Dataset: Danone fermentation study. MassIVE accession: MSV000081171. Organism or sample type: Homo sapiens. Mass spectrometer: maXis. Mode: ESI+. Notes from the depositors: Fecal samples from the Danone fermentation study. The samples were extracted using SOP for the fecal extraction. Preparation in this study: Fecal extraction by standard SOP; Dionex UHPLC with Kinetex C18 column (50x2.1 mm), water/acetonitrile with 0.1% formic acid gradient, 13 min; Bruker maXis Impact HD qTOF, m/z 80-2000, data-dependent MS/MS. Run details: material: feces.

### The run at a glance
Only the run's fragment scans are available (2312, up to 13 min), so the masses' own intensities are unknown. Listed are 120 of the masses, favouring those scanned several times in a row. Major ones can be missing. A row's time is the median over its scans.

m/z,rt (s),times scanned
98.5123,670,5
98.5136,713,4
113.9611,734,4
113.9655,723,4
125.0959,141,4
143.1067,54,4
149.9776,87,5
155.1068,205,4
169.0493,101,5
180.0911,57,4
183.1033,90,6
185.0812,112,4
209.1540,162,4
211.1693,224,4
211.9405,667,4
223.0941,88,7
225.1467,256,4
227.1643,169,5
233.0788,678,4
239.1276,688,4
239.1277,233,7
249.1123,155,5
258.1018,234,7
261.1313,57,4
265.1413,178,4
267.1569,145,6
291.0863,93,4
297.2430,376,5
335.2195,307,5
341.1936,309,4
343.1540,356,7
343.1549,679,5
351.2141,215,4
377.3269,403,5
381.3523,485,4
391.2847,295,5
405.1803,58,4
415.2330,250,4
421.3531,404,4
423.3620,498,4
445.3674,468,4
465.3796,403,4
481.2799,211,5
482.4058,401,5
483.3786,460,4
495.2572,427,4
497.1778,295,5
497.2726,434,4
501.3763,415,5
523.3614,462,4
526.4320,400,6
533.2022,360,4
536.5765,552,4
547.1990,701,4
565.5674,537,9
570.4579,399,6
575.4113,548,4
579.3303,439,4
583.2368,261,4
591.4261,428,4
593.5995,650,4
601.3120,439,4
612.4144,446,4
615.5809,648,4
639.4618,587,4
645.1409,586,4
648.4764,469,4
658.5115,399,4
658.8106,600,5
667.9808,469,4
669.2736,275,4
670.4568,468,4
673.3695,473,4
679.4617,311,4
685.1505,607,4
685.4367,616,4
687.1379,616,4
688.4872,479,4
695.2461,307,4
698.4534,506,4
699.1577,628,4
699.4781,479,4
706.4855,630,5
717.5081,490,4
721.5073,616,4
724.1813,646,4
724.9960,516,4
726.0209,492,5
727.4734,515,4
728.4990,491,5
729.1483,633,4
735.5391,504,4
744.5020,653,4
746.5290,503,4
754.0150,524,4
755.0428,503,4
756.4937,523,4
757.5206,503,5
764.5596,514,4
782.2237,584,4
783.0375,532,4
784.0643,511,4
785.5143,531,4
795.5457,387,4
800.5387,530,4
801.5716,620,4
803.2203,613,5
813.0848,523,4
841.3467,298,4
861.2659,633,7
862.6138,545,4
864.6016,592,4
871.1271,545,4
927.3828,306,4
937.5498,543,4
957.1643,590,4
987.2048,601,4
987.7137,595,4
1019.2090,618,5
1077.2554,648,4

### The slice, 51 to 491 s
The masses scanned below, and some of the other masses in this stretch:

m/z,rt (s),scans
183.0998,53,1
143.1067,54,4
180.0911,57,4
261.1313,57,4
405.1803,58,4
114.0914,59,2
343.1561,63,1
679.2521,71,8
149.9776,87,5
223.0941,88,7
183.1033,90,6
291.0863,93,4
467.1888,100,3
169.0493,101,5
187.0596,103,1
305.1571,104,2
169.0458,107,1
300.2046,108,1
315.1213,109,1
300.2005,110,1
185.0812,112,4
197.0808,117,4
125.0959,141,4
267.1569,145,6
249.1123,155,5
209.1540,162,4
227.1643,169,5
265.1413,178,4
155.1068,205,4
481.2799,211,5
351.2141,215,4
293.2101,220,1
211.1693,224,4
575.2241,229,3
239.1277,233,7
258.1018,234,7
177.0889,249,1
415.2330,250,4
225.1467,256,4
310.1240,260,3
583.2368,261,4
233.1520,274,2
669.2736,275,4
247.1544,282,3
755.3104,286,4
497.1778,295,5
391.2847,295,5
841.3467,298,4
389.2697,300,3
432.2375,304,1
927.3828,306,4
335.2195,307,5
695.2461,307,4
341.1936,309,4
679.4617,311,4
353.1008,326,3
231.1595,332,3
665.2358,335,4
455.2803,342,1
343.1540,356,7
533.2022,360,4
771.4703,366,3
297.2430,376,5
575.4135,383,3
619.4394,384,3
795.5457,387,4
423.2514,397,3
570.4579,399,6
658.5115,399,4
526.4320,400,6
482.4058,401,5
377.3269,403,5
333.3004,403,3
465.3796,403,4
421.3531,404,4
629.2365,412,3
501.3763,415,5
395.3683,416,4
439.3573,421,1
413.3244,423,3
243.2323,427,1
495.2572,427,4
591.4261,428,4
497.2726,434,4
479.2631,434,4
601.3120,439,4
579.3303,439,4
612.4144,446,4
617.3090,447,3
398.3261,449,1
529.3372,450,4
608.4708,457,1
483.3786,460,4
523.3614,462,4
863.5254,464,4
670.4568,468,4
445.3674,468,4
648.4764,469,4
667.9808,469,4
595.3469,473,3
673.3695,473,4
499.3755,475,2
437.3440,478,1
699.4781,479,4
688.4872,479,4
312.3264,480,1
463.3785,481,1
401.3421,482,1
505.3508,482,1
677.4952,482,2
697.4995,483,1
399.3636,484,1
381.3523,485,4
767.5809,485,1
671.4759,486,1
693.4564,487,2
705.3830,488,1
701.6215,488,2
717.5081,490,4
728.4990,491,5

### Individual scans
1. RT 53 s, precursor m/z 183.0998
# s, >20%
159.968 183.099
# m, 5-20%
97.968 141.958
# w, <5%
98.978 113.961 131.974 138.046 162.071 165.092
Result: Likely inorganic or metal-containing ion. Estimated probability 0.80.

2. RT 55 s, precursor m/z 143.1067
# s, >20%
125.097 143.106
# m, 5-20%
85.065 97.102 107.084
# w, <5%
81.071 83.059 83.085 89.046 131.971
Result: C8H15O2+; most likely C8H14O2 as [M+H]+. No structure assigned. Estimated probability 0.78.
Annotated peaks:
  m/z 85.065 C5H9O+ loss of C3H6O
  m/z 97.102 C7H13+ loss of CH2O2
  m/z 125.097 C8H13O+ loss of H2O
  m/z 143.106 C8H15O2+ precursor

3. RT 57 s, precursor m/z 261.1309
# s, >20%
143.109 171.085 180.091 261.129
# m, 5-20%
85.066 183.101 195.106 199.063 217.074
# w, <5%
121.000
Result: Best ion formula, uncertain: C10H22NaO6+. Another ion of the same compound would help confirm this. Much of the strong signal is not assigned to this ion.

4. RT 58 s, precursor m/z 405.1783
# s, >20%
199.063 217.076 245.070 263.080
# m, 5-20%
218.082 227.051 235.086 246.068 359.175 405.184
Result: Best ion formula, uncertain: C24H25N2O4+. This scan alone may not settle the call. Estimated probability 0.66.
Annotated peaks:
  m/z 199.063 C12H9NO2+•
  m/z 217.076 C15H9N2+ loss of C9H16O4
  m/z 235.086 C15H11N2O+ loss of C9H14O3
  m/z 245.070 C16H9N2O+ loss of C8H16O3
  m/z 263.080 C16H11N2O2+ loss of C8H14O2
  m/z 359.175 C23H23N2O2+ loss of CH2O2
  m/z 405.184 C24H25N2O4+ precursor

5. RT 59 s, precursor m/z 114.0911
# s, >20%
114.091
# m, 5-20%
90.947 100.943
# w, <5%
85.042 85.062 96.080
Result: C6H12NO+; most likely C6H11NO as [M+H]+. No structure assigned.

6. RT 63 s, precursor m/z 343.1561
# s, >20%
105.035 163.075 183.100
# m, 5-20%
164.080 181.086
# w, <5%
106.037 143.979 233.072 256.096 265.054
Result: Tentatively Di(propylene glycol) dibenzoate, CC(COCC(C)OC(=O)c1ccccc1)OC(=O)c1ccccc1 (C20H22O5, [M+H]+). This scan alone may not settle the call. Estimated probability 0.53.
Structure candidates for C20H22O5 [M+H]+, most likely first:
  Di(propylene glycol) dibenzoate, CC(COCC(C)OC(=O)c1ccccc1)OC(=O)c1ccccc1, p=53%
  2-(2-benzoyloxypropoxy)propyl benzoate, CC(COC(=O)c1ccccc1)OCC(C)OC(=O)c1ccccc1, p=9%
  3-(3-benzoyloxypropoxy)propyl benzoate, O=C(OCCCOCCCOC(=O)c1ccccc1)c1ccccc1, p=8%
  2-(1-benzoyloxypropan-2-yloxy)propyl benzoate, CC(COC(=O)c1ccccc1)OC(C)COC(=O)c1ccccc1, p=7%
  other, p=23%
Annotated peaks:
  m/z 163.075 C10H11O2+ loss of C10H12O3
  m/z 181.086 C10H13O3+ loss of C10H10O2

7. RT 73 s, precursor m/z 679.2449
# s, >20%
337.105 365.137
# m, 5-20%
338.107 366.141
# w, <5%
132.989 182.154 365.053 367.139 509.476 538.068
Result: Best ion formula, uncertain: C35H35N8O5S+. This scan alone may not settle the call. Estimated probability 0.70.
Structure candidates for C35H34N8O5S [M+H]+, most likely first:
  [C-]#[N+]C(=Cc1cc2c(s1)-c1ccc(N(C)CCOC(=O)NCc3ccc(COc4nc(N)nc5nc[nH]c45)cc3)cc1C2(C)C)C(=O)OC, p=10%
  COC(=O)C(C#N)=Cc1cc2c(s1)-c1ccc(N(C)CCOC(=O)NCc3ccc(COc4nc(N)nc5nc[nH]c45)cc3)cc1C2(C)C, p=4%
  other, p=86%

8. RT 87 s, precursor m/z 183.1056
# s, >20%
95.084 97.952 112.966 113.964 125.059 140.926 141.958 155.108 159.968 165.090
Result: Likely inorganic or metal-containing ion. This scan alone may not settle the call. Estimated probability 0.78.

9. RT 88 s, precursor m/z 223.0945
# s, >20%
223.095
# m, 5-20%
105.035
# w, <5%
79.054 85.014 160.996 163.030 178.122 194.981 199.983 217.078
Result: Best ion formula, uncertain: C10H16NaO4+. This scan alone may not settle the call.

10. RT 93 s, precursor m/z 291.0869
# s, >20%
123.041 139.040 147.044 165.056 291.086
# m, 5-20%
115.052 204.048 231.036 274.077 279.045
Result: C15H15O6+; most likely C15H14O6 as [M+H]+. No structure assigned. Estimated probability 0.70.
Structure candidates for C15H14O6 [M+H]+, most likely first:
  epicatechin, Oc1cc(O)c2c(c1)OC(c1ccc(O)c(O)c1)C(O)C2, p=35%
  2-(2,3-dihydroxyphenyl)-3,4-dihydro-2H-chromene-3,5,7-triol, Oc1cc(O)c2c(c1)OC(c1cccc(O)c1O)C(O)C2, p=4%
  3`,4,4`,5,7-Pentahydroxyflavan, Oc1cc(O)c2c(c1)OC(c1ccc(O)c(O)c1)CC2O, p=3%
  other, p=58%
Annotated peaks:
  m/z 139.040 C7H7O3+ loss of C8H8O3
  m/z 147.044 C9H7O2+ loss of C6H8O4
  m/z 291.086 C15H15O6+ precursor

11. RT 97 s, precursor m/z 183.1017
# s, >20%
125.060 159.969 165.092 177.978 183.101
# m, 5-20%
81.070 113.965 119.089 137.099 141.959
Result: Ion formula C10H15O3+; adduct and structure open.

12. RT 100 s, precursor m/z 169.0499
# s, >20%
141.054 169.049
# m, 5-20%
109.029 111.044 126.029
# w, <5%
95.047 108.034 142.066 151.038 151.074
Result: Tentatively 2,6-Dimethoxyquinone, COC1=CC(=O)C=C(OC)C1=O (C8H8O4, [M+H]+). This scan alone may not settle the call. Estimated probability 0.68.
Structure candidates for C8H8O4 [M+H]+, most likely first:
  2,6-Dimethoxyquinone, COC1=CC(=O)C=C(OC)C1=O, p=68%
  2,5-Dimethoxy-1,4-benzoquinone, COC1=CC(=O)C(OC)=CC1=O, p=7%
  3,5-dimethoxycyclohexa-3,5-diene-1,2-dione, COC1=CC(=O)C(=O)C(OC)=C1, p=3%
  4,5-dimethoxycyclohexa-3,5-diene-1,2-dione, COC1=CC(=O)C(=O)C=C1OC, p=3%
  other, p=19%
Annotated peaks:
  m/z 111.044 C6H7O2+ loss of C2H2O2
  m/z 141.054 C7H9O3+ loss of CO
  m/z 151.038 C8H7O3+ loss of H2O
  m/z 169.049 C8H9O4+ precursor

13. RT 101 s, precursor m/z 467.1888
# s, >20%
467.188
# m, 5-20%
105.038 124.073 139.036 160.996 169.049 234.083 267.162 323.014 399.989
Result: Best ion formula, uncertain: C23H27N6O3S+. This scan alone may not settle the call. Estimated probability 0.66.
Annotated peaks:
  m/z 105.038 C4H9OS+
  m/z 124.073 C5H8N4+•
  m/z 234.083 C12H14N2OS+•
  m/z 467.188 C23H27N6O3S+ precursor

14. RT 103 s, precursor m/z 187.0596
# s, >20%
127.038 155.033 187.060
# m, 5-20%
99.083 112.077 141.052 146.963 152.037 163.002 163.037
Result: C8H11O5+; most likely C8H10O5 as [M+H]+. No structure assigned. Estimated probability 0.83.
Annotated peaks:
  m/z 127.038 C6H7O3+ loss of C2H4O2
  m/z 155.033 C7H7O4+ loss of CH4O
  m/z 187.060 C8H11O5+ precursor

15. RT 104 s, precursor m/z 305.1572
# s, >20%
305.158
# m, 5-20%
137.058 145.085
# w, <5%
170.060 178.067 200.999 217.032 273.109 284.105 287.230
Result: Ion formula C12H26NaO7+; adduct and structure open. Another ion of the same compound would help confirm this.

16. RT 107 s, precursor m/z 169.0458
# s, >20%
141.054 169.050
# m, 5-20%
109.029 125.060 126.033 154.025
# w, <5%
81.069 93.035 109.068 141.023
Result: Not annotated.

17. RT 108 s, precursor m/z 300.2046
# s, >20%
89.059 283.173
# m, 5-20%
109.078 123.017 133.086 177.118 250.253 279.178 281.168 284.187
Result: Low-mass fragments fit 89.059 C4H9O2+.

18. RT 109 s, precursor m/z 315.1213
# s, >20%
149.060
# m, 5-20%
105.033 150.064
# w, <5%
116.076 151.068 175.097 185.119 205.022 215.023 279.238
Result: Tentatively Diethylene glycol dibenzoate, O=C(OCCOCCOC(=O)c1ccccc1)c1ccccc1 (C18H18O5, [M+H]+). Estimated probability 0.62.
Structure candidates for C18H18O5 [M+H]+, most likely first:
  Diethylene glycol dibenzoate, O=C(OCCOCCOC(=O)c1ccccc1)c1ccccc1, p=62%
  other, p=38%
Annotated peaks:
  m/z 105.033 C7H5O+
  m/z 149.060 C9H9O2+ loss of C9H10O3

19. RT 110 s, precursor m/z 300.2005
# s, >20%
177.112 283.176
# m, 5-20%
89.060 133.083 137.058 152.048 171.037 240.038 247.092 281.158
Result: Tentatively Hexaethylene glycol, OCCOCCOCCOCCOCCOCCO (C12H26O7, [M+NH4]+). This scan alone may not settle the call. Estimated probability 0.54.
Structure candidates for C12H26O7 [M+NH4]+, most likely first:
  Hexaethylene glycol, OCCOCCOCCOCCOCCOCCO, p=54%
  other, p=46%
Annotated peaks:
  m/z 89.060 C4H9O2+
  m/z 283.176 C12H27O7+ loss of NH3

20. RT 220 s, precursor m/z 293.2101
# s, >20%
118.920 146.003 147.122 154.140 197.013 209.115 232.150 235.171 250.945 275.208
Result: Best ion formula, uncertain: C18H29O3+. This scan alone may not settle the call.

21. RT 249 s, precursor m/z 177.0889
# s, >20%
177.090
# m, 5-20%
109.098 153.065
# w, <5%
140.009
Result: C9H14NaO2+; most likely C9H14O2 as [M+Na]+. No structure assigned. Another ion of the same compound would help confirm this. Estimated probability 0.92.

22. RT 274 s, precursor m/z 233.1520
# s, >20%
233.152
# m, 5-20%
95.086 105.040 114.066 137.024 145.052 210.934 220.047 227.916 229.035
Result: Low-mass fragments fit 95.086 C7H11+.

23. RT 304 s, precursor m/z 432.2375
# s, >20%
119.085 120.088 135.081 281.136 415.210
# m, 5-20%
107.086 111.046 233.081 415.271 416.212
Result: Ion formula C24H34NO6+; adduct and structure open. Estimated probability 0.97.
Annotated peaks:
  m/z 107.086 C8H11+
  m/z 119.085 C9H11+
  m/z 135.081 C9H11O+
  m/z 233.081 C13H13O4+ loss of C11H21NO2
  m/z 415.210 C24H31O6+ loss of NH3

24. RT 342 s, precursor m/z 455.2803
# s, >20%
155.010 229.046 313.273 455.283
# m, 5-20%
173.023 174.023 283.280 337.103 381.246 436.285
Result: C21H44O8P+; most likely C21H43O8P as [M+H]+. No structure assigned. Estimated probability 0.92. Class: Glycerophospholipids.
Annotated peaks:
  m/z 155.010 C3H8O5P+
  m/z 229.046 C6H14O7P+
  m/z 313.273 C19H37O3+ loss of C2H7O5P

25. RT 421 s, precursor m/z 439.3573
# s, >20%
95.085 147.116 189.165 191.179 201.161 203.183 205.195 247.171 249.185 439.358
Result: Ion formula C30H47O2+; adduct and structure open. Estimated probability 1.00. Class: Prenol lipids.
Structure candidates for C30H48O3 [M+H-H2O]+, most likely first:
  Dulcioic acid, CC1C(C(=O)O)CCC2(C)CCC3(C)C(=CCC4C5(C)CCC(O)C(C)(C)C5CCC43C)C12, p=5%
  Ursolic acid (Malol), CC1CC(C(=O)O)C2CCC3(C)C(=CCC4C5(C)CCC(O)C(C)(C)C5CCC43C)C2C1C, p=4%
  Maprounic acid b805169k075, CC1CCC2(C)CCC3(C)C(=CCC4C5(C)CCC(O)C(C)(C)C5CCC43C)C2C1C(=O)O, p=3%
  other, p=88%
Annotated peaks:
  m/z 95.085 C7H11+
  m/z 147.116 C11H15+
  m/z 189.165 C14H21+
  m/z 191.179 C14H23+
  m/z 205.195 C15H25+
  m/z 249.185 C16H25O2+ loss of C14H22
  m/z 439.358 C30H47O2+ precursor

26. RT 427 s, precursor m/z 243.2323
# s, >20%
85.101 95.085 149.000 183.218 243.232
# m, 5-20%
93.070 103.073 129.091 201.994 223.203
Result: C15H31O2+; most likely C15H30O2 as [M+H]+. No structure assigned. Estimated probability 0.95. Class: Fatty Acyls.
Structure candidates for C15H30O2 [M+H]+, most likely first:
  Methyl tetradecanoate, CCCCCCCCCCCCCC(=O)OC, p=44%
  10-methyldodecyl acetate, CCC(C)CCCCCCCCCOC(C)=O, p=7%
  other, p=49%
Annotated peaks:
  m/z 85.101 C6H13+ loss of C9H18O2
  m/z 93.070 C7H9+
  m/z 95.085 C7H11+
  m/z 129.091 C7H13O2+ loss of C8H18
  m/z 243.232 C15H31O2+ precursor

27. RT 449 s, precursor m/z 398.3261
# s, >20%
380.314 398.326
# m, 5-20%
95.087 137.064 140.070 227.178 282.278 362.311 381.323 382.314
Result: Ion formula C23H44NO4+; adduct and structure open. Estimated probability 0.95.
Annotated peaks:
  m/z 140.070 C7H10NO2+
  m/z 282.278 C18H36NO+ loss of C5H8O3
  m/z 380.314 C23H42NO3+ loss of H2O
  m/z 398.326 C23H44NO4+ precursor

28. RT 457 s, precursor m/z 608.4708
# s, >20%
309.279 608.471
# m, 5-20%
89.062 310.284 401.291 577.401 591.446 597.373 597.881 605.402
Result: C32H66NO9+; most likely C32H62O9 as [M+NH4]+. No structure assigned. This scan alone may not settle the call. Estimated probability 0.89.
Structure candidates for C32H62O9 [M+NH4]+, most likely first:
  CCCCCCCCC=CCCCCCCCC(=O)OCCOCCOCCOCCOCCOCCOCCO (in silico), p=15%
  other, p=85%
Annotated peaks:
  m/z 309.279 C20H37O2+
  m/z 591.446 C32H63O9+ loss of NH3
  m/z 608.471 C32H66NO9+ precursor

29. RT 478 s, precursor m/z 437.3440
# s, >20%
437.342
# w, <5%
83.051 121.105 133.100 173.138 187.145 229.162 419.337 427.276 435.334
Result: Best ion formula, uncertain: C30H45O2+. This scan alone may not settle the call.

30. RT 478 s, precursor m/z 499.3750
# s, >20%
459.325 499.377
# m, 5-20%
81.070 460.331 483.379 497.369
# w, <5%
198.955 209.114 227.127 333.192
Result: Best ion formula, uncertain: C30H52NaO4+. This scan alone may not settle the call.

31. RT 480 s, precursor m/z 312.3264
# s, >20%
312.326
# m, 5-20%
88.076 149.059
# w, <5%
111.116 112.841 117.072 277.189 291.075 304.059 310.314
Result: Ion formula C20H42NO+; adduct and structure open. This scan alone may not settle the call.

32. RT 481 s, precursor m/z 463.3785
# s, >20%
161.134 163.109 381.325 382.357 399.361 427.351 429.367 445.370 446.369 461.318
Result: Best ion formula, uncertain: C29H51O4+.

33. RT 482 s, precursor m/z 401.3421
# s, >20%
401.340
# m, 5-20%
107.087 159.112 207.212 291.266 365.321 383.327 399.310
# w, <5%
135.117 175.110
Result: Ion formula C27H45O2+; adduct and structure open.

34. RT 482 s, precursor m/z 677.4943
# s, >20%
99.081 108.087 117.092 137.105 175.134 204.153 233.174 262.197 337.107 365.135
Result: Best ion formula, uncertain: C40H69O8+. This scan alone may not settle the call.

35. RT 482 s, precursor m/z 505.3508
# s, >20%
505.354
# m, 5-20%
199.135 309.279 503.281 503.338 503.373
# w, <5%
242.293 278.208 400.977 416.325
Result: No confident match or formula.

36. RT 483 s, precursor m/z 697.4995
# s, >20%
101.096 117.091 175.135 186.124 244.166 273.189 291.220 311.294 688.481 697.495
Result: Low-mass fragments fit 117.091 C6H13O2+.

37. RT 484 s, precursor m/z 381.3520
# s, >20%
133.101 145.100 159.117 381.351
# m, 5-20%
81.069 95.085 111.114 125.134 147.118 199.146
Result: Best ion formula, uncertain: C28H45+. This scan alone may not settle the call.

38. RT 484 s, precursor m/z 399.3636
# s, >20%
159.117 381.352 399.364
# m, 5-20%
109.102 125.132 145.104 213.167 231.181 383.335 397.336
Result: Mass differences fit H2O to 381.352. Low-mass fragments fit 159.117 C12H15+, 125.132 C9H17+, 109.102 C8H13+.

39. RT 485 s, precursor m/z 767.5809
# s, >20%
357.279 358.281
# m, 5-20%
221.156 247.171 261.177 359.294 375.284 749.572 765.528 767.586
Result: [M+H]+ of C48H78O7; a weak lead is CC(CCC(=O)OC(=O)CCC(C)C1CCC2C3C(O)CC4CC(O)CCC4(C)C3CCC12C)C1CCC2C3C(O)CC4CC(O)CCC4(C)C3CCC12C or something close to it. Estimated probability 0.69. Class: Steroids and steroid derivatives. This scan alone may not settle the call.
Annotated peaks:
  m/z 357.279 C24H37O2+
  m/z 359.294 C24H39O2+
  m/z 749.572 C48H77O6+ loss of H2O
  m/z 767.586 C48H79O7+ precursor

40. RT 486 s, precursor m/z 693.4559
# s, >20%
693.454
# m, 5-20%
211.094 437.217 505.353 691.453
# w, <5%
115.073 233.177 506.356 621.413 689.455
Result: Ion formula C37H66NaO10+; adduct and structure open. This scan alone may not settle the call.

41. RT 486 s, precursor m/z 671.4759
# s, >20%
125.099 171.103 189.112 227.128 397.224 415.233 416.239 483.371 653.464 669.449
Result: Best ion formula, uncertain: C37H67O10+. This scan alone may not settle the call.

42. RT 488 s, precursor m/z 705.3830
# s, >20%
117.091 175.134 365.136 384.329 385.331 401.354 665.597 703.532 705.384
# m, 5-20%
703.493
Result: Best ion formula, uncertain: C36H58NaO12+. This scan alone may not settle the call.

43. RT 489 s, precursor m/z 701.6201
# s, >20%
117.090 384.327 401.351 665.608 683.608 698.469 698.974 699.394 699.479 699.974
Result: Best ion formula, uncertain: C44H81N2O4+. Much of the strong signal is not assigned to this ion.

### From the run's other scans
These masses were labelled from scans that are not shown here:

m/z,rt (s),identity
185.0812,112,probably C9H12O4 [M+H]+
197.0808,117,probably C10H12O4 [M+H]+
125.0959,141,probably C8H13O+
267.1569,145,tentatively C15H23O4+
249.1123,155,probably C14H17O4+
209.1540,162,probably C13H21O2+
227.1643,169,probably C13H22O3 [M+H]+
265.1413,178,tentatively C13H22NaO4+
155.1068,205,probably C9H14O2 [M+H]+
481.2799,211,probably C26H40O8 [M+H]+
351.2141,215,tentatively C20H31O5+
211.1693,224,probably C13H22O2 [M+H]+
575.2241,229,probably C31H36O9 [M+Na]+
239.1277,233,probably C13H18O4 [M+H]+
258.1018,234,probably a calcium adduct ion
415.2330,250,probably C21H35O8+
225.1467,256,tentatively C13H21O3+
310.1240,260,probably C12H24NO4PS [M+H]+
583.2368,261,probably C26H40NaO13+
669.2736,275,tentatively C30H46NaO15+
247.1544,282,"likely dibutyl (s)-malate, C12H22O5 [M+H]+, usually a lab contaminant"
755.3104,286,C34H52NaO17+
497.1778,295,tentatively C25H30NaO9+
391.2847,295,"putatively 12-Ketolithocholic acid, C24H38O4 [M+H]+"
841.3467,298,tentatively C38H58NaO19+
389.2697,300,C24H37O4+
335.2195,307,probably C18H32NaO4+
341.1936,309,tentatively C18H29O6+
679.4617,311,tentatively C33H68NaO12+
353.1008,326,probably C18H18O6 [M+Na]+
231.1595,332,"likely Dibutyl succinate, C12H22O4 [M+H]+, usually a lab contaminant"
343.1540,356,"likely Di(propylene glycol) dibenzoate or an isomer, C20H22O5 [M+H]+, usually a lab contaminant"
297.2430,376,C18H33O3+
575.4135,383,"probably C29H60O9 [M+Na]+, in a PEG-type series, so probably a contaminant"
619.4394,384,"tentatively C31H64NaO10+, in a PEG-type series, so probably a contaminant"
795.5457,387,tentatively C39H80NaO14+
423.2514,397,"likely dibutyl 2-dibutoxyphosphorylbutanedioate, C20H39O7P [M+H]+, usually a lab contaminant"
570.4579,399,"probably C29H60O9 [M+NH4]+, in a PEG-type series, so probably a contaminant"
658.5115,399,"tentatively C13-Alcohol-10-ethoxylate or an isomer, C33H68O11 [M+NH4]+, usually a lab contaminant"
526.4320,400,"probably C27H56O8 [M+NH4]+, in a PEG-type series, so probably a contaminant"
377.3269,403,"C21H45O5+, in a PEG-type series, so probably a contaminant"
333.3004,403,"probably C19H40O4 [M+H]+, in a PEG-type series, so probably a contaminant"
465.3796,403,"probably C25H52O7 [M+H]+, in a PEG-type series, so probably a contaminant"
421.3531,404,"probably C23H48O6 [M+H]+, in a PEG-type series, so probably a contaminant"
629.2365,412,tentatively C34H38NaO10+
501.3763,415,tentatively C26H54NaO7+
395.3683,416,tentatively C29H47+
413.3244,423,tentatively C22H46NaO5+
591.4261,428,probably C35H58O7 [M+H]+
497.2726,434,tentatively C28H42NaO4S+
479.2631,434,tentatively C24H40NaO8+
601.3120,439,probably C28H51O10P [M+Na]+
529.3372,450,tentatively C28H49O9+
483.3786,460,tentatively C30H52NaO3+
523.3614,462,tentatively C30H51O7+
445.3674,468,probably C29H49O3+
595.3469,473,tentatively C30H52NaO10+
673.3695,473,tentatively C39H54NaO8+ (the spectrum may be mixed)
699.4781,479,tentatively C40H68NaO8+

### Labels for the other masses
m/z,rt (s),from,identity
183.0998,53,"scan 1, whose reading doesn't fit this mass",unknown
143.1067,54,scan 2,probably C8H14O2 [M+H]+
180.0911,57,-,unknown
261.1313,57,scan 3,tentatively C10H22NaO6+ (the spectrum may be mixed)
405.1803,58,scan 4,tentatively C24H25N2O4+
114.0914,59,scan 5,probably C6H11NO [M+H]+
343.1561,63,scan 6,"tentatively Di(propylene glycol) dibenzoate, C20H22O5 [M+H]+, usually a lab contaminant"
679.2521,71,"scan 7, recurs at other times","tentatively C35H35N8O5S+ (perhaps background, or a peak's tail)"
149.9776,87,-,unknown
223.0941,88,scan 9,tentatively C10H16NaO4+
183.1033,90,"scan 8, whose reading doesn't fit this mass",unknown
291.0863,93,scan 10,probably C15H14O6 [M+H]+
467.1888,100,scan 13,tentatively C23H27N6O3S+
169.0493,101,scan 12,"tentatively 2,6-Dimethoxyquinone, C8H8O4 [M+H]+"
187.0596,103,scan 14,probably C8H10O5 [M+H]+
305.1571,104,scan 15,probably C12H26NaO7+
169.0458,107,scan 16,unknown
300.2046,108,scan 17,unknown
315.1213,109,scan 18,"tentatively Diethylene glycol dibenzoate, C18H18O5 [M+H]+, usually a lab contaminant"
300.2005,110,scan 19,"tentatively Hexaethylene glycol, C12H26O7 [M+NH4]+, usually a lab contaminant"
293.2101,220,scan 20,tentatively C18H29O3+
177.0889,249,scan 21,probably C9H14O2 [M+Na]+
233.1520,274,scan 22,unknown
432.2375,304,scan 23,C24H34NO6+
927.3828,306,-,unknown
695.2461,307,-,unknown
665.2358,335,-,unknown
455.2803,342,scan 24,probably C21H43O8P [M+H]+
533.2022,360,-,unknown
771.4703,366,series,"likely an ethoxylated polymer, in a series with steps of C2H4O"
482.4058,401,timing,"probably [M+NH4]+ of the molecule that gives 465.3796 (C25H52O7), in a PEG-type series, so probably a contaminant"
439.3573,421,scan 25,C30H47O2+
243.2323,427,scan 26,probably C15H30O2 [M+H]+
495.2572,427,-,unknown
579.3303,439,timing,probably [M+H]+ of the molecule that gives 601.3120 (C28H51O10P)
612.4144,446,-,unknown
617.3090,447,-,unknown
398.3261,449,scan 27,C23H44NO4+
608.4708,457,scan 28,probably C32H62O9 [M+NH4]+
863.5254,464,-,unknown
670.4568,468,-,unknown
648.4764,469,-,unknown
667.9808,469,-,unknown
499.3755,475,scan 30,tentatively C30H52NaO4+
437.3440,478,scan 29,tentatively C30H45O2+
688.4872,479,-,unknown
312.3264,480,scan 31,probably C20H42NO+
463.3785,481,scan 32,tentatively C29H51O4+
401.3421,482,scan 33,probably C27H45O2+
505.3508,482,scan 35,unknown
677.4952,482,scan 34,tentatively C40H69O8+
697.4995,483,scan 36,unknown
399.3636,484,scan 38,unknown
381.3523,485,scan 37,tentatively C28H45+
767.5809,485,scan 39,"tentatively CC(CCC(=O)OC(=O)CCC(C)C1CCC2C3C(O)CC4CC(O)CCC4(C)C3CCC12C)C1CCC2C3C(O)CC4CC(O)CCC4(C)C3CCC12C or an isomer, C48H78O7 [M+H]+"
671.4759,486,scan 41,tentatively C37H67O10+
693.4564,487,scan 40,probably C37H66NaO10+
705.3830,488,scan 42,tentatively C36H58NaO12+
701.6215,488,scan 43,tentatively C44H81N2O4+ (the spectrum may be mixed)
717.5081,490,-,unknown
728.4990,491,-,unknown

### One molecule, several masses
- At 403 s, 2 masses probably come from one molecule, C25H52O7, in a PEG-type series, so probably a contaminant: 465.3796 [M+H]+ and 482.4058 [M+NH4]+.
- At 439 s, 2 masses probably come from one molecule, C28H51O10P: 601.3120 [M+Na]+ and 579.3303 [M+H]+.